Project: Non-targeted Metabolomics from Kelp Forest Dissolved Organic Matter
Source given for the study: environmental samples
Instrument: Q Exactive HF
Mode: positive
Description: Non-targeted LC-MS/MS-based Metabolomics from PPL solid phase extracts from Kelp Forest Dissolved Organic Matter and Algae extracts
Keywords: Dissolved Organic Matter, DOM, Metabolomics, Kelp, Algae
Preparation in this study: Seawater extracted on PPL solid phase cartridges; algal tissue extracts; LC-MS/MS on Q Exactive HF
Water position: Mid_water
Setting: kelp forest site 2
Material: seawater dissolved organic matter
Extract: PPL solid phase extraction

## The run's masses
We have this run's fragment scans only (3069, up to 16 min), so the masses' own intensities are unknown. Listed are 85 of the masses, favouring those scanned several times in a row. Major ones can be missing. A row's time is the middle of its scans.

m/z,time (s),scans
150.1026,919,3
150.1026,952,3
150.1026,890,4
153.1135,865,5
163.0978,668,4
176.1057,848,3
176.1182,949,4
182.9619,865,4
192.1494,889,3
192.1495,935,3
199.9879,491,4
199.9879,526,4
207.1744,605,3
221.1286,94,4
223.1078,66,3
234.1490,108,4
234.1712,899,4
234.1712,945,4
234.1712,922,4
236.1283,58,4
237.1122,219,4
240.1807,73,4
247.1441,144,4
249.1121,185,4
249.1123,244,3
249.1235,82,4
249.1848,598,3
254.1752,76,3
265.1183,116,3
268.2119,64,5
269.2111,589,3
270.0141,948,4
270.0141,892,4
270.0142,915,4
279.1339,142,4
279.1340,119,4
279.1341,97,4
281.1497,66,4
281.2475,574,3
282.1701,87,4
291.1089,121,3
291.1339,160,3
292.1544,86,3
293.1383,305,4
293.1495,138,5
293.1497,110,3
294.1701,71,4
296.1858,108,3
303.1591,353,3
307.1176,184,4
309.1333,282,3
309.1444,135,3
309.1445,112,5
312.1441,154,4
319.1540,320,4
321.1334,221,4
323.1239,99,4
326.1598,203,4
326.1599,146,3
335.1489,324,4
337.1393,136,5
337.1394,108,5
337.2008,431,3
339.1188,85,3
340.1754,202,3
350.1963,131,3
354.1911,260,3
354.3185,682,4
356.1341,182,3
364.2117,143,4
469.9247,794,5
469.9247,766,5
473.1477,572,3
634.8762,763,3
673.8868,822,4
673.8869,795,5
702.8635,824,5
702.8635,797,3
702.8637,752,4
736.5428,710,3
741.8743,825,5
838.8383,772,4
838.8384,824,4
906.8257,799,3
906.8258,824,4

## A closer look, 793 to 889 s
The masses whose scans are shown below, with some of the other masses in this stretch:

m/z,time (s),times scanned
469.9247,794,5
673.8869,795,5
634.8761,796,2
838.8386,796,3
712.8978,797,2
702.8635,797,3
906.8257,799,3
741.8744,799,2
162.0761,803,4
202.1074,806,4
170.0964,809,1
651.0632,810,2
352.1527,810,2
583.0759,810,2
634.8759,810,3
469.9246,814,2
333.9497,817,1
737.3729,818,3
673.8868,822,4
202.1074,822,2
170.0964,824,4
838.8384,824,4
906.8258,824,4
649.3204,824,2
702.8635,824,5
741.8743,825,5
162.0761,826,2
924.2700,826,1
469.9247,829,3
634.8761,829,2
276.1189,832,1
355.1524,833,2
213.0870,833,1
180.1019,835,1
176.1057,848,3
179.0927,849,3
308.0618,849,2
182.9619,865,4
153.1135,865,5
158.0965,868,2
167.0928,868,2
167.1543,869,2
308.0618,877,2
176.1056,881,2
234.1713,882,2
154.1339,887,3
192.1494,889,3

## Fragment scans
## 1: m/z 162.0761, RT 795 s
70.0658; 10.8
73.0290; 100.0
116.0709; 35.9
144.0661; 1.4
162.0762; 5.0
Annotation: The ion is C6H12NO4+.
Fragment ions:
70.0658 C4H8N+ (C2H4O4 lost)
73.0290 C3H5O2+ (C3H7NO2 lost)
116.0709 C5H10NO2+ (CH2O2 lost)
162.0762 precursor

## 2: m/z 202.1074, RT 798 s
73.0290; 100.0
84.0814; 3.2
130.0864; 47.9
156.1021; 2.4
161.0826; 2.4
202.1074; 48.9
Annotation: The ion is C9H16NO4+. Likely class: Carboxylic acids and derivatives.
Fragment ions:
73.0290 C3H5O2+
130.0864 C6H12NO2+ (C3H4O2 lost)
202.1074 precursor

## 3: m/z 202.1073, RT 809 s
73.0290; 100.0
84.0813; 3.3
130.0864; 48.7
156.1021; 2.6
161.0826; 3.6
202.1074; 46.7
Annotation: The ion is C9H16NO4+. Likely class: Carboxylic acids and derivatives.
Fragment ions:
73.0290 C3H5O2+
130.0864 C6H12NO2+ (C3H4O2 lost)
202.1074 precursor

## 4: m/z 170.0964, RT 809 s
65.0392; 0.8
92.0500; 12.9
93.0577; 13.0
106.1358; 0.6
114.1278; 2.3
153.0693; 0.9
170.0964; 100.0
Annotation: The ion is C12H12N+. Likely class: Benzene and substituted derivatives.
Fragment ions:
65.0392 C5H5+
92.0500 C6H6N+ (C6H6 lost)
93.0577 C6H7N+•
170.0964 precursor

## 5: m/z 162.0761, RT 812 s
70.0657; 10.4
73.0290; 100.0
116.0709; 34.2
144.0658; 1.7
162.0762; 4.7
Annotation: The ion is C6H12NO4+.
Fragment ions:
70.0657 C4H8N+ (C2H4O4 lost)
73.0290 C3H5O2+ (C3H7NO2 lost)
116.0709 C5H10NO2+ (CH2O2 lost)
162.0762 precursor

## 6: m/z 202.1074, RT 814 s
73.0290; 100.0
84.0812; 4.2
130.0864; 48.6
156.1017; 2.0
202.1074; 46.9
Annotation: The ion is C9H16NO4+. Likely class: Carboxylic acids and derivatives.
Fragment ions:
73.0290 C3H5O2+
84.0812 C5H10N+
130.0864 C6H12NO2+ (C3H4O2 lost)
202.1074 precursor

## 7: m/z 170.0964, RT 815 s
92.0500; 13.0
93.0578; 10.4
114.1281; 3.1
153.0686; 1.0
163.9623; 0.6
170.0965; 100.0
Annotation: The ion is C12H12N+. Likely class: Benzene and substituted derivatives.
Fragment ions:
92.0500 C6H6N+ (C6H6 lost)
93.0578 C6H7N+•
170.0965 precursor

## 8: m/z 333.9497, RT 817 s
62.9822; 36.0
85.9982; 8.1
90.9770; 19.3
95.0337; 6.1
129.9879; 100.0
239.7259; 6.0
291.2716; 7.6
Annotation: Likely inorganic or metal-containing ion.

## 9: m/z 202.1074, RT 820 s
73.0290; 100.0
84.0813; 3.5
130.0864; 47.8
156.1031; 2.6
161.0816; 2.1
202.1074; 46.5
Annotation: The ion is C9H16NO4+. Likely class: Carboxylic acids and derivatives.
Fragment ions:
73.0290 C3H5O2+
130.0864 C6H12NO2+ (C3H4O2 lost)
202.1074 precursor

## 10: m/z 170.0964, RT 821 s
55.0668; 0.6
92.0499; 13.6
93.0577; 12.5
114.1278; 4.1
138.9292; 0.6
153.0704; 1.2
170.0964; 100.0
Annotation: The ion is C12H12N+. Likely class: Benzene and substituted derivatives.
Fragment ions:
92.0499 C6H6N+ (C6H6 lost)
93.0577 C6H7N+•
153.0704 C12H9+ (NH3 lost)
170.0964 precursor

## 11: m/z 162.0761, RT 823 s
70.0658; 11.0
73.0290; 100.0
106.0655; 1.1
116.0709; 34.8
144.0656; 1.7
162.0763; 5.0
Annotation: The ion is C6H12NO4+.
Fragment ions:
70.0658 C4H8N+ (C2H4O4 lost)
73.0290 C3H5O2+ (C3H7NO2 lost)
116.0709 C5H10NO2+ (CH2O2 lost)
162.0763 precursor

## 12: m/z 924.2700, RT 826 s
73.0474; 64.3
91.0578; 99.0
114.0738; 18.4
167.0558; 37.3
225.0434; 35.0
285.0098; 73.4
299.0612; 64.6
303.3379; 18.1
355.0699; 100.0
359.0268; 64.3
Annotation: Likely siloxane background ion.

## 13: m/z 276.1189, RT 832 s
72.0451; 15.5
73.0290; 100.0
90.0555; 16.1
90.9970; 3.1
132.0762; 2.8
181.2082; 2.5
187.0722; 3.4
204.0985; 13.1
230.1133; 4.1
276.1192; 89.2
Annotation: The ion is C10H18N3O6+.
Fragment ions:
72.0451 C3H6NO+
73.0290 C3H5O2+
90.0555 C3H8NO2+
204.0985 C7H14N3O4+ (C3H4O2 lost)
230.1133 C9H16N3O4+ (CH2O2 lost)
276.1192 precursor

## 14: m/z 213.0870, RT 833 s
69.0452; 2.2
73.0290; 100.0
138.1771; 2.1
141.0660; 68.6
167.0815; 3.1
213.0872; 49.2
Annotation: Ion C9H13N2O4+, likely [M+H]+ of C9H12N2O4; structure open.
Fragment ions:
73.0290 C3H5O2+
141.0660 C6H9N2O2+ (C3H4O2 lost)
213.0872 precursor
Candidates for C9H12N2O4 [M+H]+, with the chance of each:
3-[3-(2-carboxyethyl)imidazol-3-ium-1-yl]propanoic acid, O=C([O-])CC[n+]1ccn(CCC(=O)O)c1, p=0.12
something else, p=0.88

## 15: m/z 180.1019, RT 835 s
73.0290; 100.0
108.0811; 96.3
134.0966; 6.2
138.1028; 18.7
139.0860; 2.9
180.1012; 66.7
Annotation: The ion is C10H14NO2+.
Fragment ions:
73.0290 C3H5O2+
108.0811 C7H10N+ (C3H4O2 lost)
134.0966 C9H12N+ (CH2O2 lost)
180.1012 precursor

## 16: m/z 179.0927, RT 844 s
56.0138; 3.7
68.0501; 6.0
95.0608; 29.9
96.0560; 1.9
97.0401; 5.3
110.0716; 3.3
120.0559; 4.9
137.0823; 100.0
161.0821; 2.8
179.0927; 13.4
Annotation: The ion is C8H11N4O+.
Fragment ions:
68.0501 C4H6N+
95.0608 C5H7N2+ (C3H4N2O lost)
97.0401 C4H5N2O+ (C4H6N2 lost)
120.0559 C6H6N3+ (C2H5NO lost)
137.0823 C6H9N4+ (C2H2O lost)
179.0927 precursor

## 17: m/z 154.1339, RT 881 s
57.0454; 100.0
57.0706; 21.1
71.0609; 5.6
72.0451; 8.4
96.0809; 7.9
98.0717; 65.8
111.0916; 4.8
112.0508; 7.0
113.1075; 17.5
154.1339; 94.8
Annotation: Ion C8H16N3+, likely [M+H]+ of C8H15N3; structure open.
Fragment ions:
57.0454 C2H5N2+ (C6H11N lost)
57.0706 C4H9+ (C4H7N3 lost)
71.0609 C3H7N2+ (C5H9N lost)
96.0809 C6H10N+ (C2H6N2 lost)
98.0717 C4H8N3+ (C4H8 lost)
111.0916 C6H11N2+ (C2H5N lost)
113.1075 C6H13N2+ (C2H3N lost)
154.1339 precursor

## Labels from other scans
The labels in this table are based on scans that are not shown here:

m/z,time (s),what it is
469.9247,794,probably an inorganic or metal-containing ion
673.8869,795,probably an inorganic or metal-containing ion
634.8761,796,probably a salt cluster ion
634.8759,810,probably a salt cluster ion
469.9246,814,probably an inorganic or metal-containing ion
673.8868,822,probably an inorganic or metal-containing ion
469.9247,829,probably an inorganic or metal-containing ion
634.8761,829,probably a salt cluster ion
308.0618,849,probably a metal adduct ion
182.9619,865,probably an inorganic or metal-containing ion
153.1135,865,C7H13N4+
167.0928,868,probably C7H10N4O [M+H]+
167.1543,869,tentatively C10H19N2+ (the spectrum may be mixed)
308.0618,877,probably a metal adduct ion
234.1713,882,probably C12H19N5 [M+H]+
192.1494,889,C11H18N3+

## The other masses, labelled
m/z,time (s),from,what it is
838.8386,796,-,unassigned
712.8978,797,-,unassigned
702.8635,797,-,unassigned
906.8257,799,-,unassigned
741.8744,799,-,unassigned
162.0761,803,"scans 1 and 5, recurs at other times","C6H12NO4+ (perhaps background, or a peak's tail)"
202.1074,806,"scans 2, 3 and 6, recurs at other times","C9H16NO4+ (perhaps background, or a peak's tail)"
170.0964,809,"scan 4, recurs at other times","C12H12N+ (perhaps background, or a peak's tail)"
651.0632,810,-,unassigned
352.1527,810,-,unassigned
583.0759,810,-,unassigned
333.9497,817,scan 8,probably an inorganic or metal-containing ion
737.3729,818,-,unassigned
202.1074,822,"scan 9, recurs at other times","C9H16NO4+ (perhaps background, or a peak's tail)"
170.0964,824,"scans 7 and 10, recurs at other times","C12H12N+ (perhaps background, or a peak's tail)"
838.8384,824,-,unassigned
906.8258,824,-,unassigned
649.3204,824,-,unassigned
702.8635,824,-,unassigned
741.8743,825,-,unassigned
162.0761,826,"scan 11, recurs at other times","C6H12NO4+ (perhaps background, or a peak's tail)"
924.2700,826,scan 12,probably a siloxane background ion
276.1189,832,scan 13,C10H18N3O6+
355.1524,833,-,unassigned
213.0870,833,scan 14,probably C9H12N2O4 [M+H]+
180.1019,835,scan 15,C10H14NO2+
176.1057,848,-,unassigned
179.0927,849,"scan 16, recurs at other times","C8H11N4O+ (perhaps background, or a peak's tail)"
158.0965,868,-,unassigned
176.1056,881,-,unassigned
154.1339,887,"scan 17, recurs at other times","probably C8H15N3 [M+H]+ (perhaps background, or a peak's tail)"